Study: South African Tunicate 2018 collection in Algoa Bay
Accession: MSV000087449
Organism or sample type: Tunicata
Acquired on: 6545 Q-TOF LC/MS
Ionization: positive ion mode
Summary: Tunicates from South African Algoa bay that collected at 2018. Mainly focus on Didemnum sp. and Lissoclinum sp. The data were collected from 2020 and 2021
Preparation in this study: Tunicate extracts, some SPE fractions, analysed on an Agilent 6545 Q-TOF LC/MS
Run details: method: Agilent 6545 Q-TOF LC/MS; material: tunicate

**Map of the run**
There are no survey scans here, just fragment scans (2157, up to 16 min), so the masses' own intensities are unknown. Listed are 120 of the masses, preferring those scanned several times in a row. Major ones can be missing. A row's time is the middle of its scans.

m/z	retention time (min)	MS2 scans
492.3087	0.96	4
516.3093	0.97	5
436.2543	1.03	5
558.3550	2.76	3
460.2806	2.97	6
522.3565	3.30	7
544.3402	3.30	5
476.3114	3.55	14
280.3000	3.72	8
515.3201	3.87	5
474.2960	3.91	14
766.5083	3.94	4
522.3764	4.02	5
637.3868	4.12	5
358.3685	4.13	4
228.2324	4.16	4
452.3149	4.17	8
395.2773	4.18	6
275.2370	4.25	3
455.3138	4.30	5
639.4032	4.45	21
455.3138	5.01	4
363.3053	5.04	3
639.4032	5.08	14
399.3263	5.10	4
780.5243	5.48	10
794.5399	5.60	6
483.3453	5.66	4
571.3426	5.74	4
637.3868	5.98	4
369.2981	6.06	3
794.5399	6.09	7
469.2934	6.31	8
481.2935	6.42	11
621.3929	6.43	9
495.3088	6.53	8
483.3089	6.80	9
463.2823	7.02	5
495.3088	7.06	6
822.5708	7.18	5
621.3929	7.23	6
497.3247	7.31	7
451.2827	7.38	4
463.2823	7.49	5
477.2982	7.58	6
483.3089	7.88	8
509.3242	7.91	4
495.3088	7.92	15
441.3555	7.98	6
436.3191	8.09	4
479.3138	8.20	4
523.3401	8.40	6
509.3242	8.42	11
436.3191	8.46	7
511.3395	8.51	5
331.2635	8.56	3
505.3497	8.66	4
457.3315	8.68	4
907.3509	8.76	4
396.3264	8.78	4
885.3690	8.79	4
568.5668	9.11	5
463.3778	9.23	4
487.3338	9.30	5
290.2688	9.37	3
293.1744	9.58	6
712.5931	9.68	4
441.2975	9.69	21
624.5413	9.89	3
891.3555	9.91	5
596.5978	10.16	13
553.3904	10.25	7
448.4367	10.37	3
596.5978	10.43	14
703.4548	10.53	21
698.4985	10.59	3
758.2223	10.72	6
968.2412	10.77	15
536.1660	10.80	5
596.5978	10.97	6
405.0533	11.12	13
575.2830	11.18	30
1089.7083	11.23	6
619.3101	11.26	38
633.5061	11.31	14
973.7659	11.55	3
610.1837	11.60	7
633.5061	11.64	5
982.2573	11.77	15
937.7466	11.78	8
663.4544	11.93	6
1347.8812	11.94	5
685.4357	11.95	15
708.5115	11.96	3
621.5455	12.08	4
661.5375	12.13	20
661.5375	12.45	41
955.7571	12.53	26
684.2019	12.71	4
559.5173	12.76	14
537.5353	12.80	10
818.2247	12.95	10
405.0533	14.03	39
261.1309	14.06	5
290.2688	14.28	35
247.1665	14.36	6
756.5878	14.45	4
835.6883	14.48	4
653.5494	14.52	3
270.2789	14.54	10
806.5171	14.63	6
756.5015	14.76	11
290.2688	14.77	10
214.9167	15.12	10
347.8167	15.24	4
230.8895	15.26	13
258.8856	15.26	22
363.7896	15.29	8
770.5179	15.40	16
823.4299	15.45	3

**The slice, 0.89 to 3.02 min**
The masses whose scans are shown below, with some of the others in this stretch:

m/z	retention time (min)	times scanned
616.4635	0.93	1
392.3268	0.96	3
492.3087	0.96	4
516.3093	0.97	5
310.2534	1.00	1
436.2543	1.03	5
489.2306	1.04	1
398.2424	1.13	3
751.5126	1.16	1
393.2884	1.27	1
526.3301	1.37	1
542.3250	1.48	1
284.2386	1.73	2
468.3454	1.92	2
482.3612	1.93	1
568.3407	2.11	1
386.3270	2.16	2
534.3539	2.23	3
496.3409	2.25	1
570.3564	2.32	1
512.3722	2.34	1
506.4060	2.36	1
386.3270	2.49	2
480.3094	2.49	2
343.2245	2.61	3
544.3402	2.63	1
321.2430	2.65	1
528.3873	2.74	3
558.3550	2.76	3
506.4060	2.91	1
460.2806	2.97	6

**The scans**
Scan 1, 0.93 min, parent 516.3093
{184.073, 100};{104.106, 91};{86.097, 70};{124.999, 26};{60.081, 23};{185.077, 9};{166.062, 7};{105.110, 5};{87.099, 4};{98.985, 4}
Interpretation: Level 3: LPC 18:4 | C26H46NO7P | [M+H]+.
Fragment ions: 60.081 C3H10N+; 86.097 C5H12N+; 98.985 H4O4P+; 104.106 C5H14NO+; 124.999 C2H6O4P+; 166.062 C5H13NO3P+; 184.073 C5H15NO4P+

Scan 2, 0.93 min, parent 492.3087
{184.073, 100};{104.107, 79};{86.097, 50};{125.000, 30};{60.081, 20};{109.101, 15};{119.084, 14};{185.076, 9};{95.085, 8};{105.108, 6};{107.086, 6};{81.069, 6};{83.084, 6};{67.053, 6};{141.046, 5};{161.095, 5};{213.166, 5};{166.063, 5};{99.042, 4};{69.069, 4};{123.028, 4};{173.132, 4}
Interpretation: Fragments are those of a lysophosphatidylcholine. Mass fits LPC 16:2, C24H46NO7P, as [M+H]+.
Fragment ions: 60.081 C3H10N+; 67.053 C5H7+; 69.069 C5H9+; 81.069 C6H9+; 86.097 C5H12N+; 95.085 C7H11+; 104.107 C5H14NO+; 107.086 C8H11+; 109.101 C8H13+; 119.084 C9H11+; 125.000 C2H6O4P+; 161.095 C11H13O+; 166.063 C5H13NO3P+; 173.132 C13H17+; 184.073 C5H15NO4P+

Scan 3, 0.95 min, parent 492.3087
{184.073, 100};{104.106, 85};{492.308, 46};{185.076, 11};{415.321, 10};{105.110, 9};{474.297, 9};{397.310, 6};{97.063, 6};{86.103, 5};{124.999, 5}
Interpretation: lysophosphatidylcholine; LPC 16:2; C24H46NO7P; [M+H]+. Double-bond position and branching are not determined.
Fragment ions: 104.106 C5H14NO+; 124.999 C2H6O4P+; 184.073 C5H15NO4P+; 474.297 C24H45NO6P+ (H2O lost); 492.308 C24H47NO7P+ (precursor)

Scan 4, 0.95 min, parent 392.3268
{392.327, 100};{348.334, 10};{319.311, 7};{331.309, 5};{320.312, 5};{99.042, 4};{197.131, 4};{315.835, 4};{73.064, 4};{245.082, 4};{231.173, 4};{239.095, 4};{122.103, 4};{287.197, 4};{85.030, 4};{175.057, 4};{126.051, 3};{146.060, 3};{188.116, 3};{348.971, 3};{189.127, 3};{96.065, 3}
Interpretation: Losses from the precursor: CO2 to 348.334. Formula candidates: C23H42N3O2+ 0.55. The first would be C23H41N3O2 as [M+H]+. If C23H42N3O2+: fragment formulas: 348.334 C22H42N3+, 331.309 C22H39N2+, 319.311 C21H39N2+, 231.173 C16H23O+, 197.131 C15H17+, 189.127 C13H17O+, 146.060 C9H8NO+, 73.064 C4H9O+. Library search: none.

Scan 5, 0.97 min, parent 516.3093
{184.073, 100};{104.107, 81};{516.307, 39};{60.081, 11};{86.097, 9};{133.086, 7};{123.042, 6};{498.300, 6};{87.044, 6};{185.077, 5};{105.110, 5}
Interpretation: [M+H]+ of LPC 18:4, C26H46NO7P (rule-based lipid annotation).
Fragment ions: 60.081 C3H10N+; 87.044 C4H7O2+; 104.107 C5H14NO+; 184.073 C5H15NO4P+; 516.307 C26H47NO7P+ (precursor)

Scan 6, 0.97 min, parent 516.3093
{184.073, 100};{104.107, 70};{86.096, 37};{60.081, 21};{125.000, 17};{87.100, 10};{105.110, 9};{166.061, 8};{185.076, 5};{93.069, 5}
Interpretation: Lipid: LPC 18:4 (C26H46NO7P, [M+H]+).
Fragment ions: 60.081 C3H10N+; 86.096 C5H12N+; 93.069 C7H9+; 104.107 C5H14NO+; 125.000 C2H6O4P+; 184.073 C5H15NO4P+

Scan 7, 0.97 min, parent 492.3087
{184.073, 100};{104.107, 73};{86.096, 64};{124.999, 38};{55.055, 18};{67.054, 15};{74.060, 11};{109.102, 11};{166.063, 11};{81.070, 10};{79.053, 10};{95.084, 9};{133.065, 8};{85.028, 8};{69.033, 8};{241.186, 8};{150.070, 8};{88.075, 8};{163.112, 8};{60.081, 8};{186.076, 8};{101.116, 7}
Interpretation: [M+H]+ of LPC 16:2, C24H46NO7P (rule-based lipid annotation).
Fragment ions: 55.055 C4H7+; 60.081 C3H10N+; 67.054 C5H7+; 69.033 C4H5O+; 74.060 C3H8NO+; 79.053 C6H7+; 81.070 C6H9+; 85.028 C4H5O2+; 86.096 C5H12N+; 88.075 C4H10NO+; 95.084 C7H11+; 104.107 C5H14NO+; 109.102 C8H13+; 124.999 C2H6O4P+; 133.065 C9H9O+; 163.112 C11H15O+; 166.063 C5H13NO3P+; 184.073 C5H15NO4P+

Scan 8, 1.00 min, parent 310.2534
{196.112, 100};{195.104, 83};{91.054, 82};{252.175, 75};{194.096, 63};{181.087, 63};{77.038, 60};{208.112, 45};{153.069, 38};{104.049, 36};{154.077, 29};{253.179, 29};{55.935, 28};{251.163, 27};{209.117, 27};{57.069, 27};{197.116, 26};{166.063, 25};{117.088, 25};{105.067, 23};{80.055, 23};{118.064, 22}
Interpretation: Tentative composition C22H32N+.

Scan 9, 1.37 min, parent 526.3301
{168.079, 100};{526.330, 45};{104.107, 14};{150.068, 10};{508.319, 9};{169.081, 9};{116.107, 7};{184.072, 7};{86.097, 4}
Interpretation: Tentative composition C28H49NO6P+.
Fragment ions: 104.107 C5H14NO+; 116.107 C6H14NO+; 168.079 C5H15NO3P+; 184.072 C5H15NO4P+; 508.319 C28H47NO5P+ (H2O lost); 526.330 C28H49NO6P+ (precursor)

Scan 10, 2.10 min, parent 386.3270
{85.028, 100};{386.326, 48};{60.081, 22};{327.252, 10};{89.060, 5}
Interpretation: acylcarnitine; CAR 15:0; C22H43NO4; [M+H]+.
Fragment ions: 60.081 C3H10N+; 85.028 C4H5O2+; 327.252 C19H35O4+ (C3H9N lost); 386.326 C22H44NO4+ (precursor)

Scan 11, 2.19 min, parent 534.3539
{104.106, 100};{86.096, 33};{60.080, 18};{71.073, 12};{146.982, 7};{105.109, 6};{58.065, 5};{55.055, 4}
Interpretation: Ion C25H54NNaO7P+, likely [M+Na]+ of C25H54NO7P; structure open.
Structure candidates for C25H54NO7P [M+Na]+, most likely first: 1-O-(2-methoxyhexadecyl)-glycerol-3-phosphocholine, CCCCCCCCCCCCCCC(COCC(O)COP(=O)([O-])OCC[N+](C)(C)C)OC, p=0.48; CCCCCCCCCCCCCCC(O)COCC(COP(=O)([O-])OCC[N+](C)(C)C)OC, p=0.05; CCCCCCCCCCCCCCCC(C)(O)OCC(O)COP(=O)([O-])OCC[N+](C)(C)C, p=0.03; something else, p=0.44
Fragment ions: 55.055 C4H7+; 58.065 C3H8N+; 60.080 C3H10N+; 86.096 C5H12N+; 104.106 C5H14NO+; 146.982 C2H5NaO4P+

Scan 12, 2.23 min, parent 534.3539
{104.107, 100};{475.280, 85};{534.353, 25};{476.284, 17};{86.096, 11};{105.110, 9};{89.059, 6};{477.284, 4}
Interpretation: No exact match. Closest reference: LPC O-18:0 ([M+Na]+ 532.3737), shifted by +1.9793 (+O -CH2). 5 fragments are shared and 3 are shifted. Formula C25H54NO7P, [M+Na]+. The formula is firmer than the structure.
Fragment ions: 86.096 C5H12N+; 104.107 C5H14NO+; 475.280 C22H45NaO7P+ (C3H9N lost); 534.353 C25H54NNaO7P+ (precursor)

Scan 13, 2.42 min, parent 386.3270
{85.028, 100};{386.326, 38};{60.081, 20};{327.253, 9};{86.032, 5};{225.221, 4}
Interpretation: [M+H]+ of CAR 15:0, C22H43NO4 (rule-based lipid annotation).
Fragment ions: 60.081 C3H10N+; 85.028 C4H5O2+; 225.221 C15H29O+; 327.253 C19H35O4+ (C3H9N lost); 386.326 C22H44NO4+ (precursor)

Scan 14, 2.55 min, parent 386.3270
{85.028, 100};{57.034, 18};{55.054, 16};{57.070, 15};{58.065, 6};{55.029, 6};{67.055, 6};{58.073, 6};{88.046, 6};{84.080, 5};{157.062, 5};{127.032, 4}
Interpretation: Ion formula C22H44NO4+; adduct and structure open. Likely class: Fatty Acyls.
Fragment ions: 55.054 C4H7+; 57.034 C3H5O+; 57.070 C4H9+; 58.065 C3H8N+; 67.055 C5H7+; 84.080 C5H10N+; 85.028 C4H5O2+

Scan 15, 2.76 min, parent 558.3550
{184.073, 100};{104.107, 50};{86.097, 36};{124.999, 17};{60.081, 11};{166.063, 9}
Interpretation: lysophosphatidylcholine; LPC 21:4; C29H52NO7P; [M+H]+.
Fragment ions: 60.081 C3H10N+; 86.097 C5H12N+; 104.107 C5H14NO+; 124.999 C2H6O4P+; 166.063 C5H13NO3P+; 184.073 C5H15NO4P+

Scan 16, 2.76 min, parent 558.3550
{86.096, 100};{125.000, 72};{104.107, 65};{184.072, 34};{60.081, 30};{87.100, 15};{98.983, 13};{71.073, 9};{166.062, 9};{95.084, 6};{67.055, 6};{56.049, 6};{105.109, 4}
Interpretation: Fragments are those of a lysophosphatidylcholine. Mass fits LPC 21:4, C29H52NO7P, as [M+H]+.
Fragment ions: 56.049 C3H6N+; 60.081 C3H10N+; 67.055 C5H7+; 86.096 C5H12N+; 95.084 C7H11+; 104.107 C5H14NO+; 125.000 C2H6O4P+; 166.062 C5H13NO3P+; 184.072 C5H15NO4P+

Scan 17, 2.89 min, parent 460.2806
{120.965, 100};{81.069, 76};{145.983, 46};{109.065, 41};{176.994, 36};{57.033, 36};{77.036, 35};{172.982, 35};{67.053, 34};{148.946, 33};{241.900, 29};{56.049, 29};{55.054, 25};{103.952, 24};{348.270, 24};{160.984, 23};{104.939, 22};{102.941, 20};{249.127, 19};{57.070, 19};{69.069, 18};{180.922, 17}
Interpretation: Tentative composition C21H44NNaO6P+. A better scan would help confirm this.

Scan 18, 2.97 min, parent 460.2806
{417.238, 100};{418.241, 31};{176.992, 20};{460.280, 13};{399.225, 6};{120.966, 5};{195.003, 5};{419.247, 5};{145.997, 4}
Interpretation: Tentatively the lipid LPE O-16:1 (C21H44NO6P, [M+Na]+).
Fragment ions: 145.997 C2H6NNaO3P+; 176.992 C3H7NaO5P+; 195.003 C3H9NaO6P+; 399.225 C19H37NaO5P+ (C2H7NO lost); 417.238 C19H39NaO6P+ (C2H5N lost); 460.280 C21H44NNaO6P+ (precursor)

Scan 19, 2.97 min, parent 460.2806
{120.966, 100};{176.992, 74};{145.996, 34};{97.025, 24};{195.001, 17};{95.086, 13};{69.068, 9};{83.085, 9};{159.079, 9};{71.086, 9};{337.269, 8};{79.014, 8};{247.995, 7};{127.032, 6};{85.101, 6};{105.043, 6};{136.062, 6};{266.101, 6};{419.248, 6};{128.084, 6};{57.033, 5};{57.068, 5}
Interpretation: Tentative composition C21H44NNaO6P+.
Fragment ions: 57.033 C3H5O+; 71.086 C5H11+; 83.085 C6H11+; 85.101 C6H13+; 95.086 C7H11+; 97.025 C3H6NaO2+; 159.079 C11H11O+; 176.992 C3H7NaO5P+; 337.269 C19H38NaO3+

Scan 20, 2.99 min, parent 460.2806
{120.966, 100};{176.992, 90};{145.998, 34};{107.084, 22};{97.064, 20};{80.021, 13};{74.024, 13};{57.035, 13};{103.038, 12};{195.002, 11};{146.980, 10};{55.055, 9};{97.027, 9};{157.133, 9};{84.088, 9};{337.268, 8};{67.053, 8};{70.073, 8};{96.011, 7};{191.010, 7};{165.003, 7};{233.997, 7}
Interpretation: Tentative composition C21H44NNaO6P+.
Fragment ions: 55.055 C4H7+; 67.053 C5H7+; 74.024 C2H4NO2+; 97.027 C5H5O2+; 97.064 C6H9O+; 103.038 C4H7O3+; 145.998 C2H6NNaO3P+; 176.992 C3H7NaO5P+; 195.002 C3H9NaO6P+

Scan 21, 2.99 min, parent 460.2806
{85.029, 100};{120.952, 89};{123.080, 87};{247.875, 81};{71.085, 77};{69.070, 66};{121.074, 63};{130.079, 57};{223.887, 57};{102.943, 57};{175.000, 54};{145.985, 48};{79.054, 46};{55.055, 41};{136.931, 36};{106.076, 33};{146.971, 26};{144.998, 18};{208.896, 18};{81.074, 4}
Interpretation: Tentative composition C21H44NNaO6P+. A better scan would help confirm this.

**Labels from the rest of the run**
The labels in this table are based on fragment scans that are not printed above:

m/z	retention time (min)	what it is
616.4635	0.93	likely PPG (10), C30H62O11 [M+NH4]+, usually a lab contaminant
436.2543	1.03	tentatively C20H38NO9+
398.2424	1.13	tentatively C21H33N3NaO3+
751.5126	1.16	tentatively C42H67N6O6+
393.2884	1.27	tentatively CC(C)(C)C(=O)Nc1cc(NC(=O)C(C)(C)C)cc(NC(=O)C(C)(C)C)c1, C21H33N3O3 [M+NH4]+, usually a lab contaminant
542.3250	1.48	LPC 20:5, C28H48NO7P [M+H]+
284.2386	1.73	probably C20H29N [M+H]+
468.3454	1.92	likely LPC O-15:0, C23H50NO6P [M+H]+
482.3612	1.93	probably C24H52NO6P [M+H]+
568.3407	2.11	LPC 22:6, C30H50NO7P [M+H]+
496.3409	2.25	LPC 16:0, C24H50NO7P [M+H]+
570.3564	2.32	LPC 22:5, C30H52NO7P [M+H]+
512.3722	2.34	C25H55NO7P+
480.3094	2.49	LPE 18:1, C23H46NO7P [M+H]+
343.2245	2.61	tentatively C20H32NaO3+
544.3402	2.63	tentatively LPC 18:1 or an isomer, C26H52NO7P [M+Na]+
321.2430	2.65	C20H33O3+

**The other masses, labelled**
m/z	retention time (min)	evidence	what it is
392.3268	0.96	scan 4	not assigned
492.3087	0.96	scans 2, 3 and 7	LPC 16:2, C24H46NO7P [M+H]+
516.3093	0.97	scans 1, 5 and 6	LPC 18:4, C26H46NO7P [M+H]+
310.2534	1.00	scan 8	tentatively C22H32N+
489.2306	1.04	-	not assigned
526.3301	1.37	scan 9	tentatively C28H49NO6P+
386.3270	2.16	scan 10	CAR 15:0, C22H43NO4 [M+H]+
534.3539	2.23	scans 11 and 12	probably C25H54NO7P [M+Na]+
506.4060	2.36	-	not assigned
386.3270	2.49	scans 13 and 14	CAR 15:0, C22H43NO4 [M+H]+
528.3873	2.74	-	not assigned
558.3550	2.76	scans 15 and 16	LPC 21:4, C29H52NO7P [M+H]+
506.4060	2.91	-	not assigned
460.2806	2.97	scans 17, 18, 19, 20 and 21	tentatively LPE O-16:1, C21H44NO6P [M+Na]+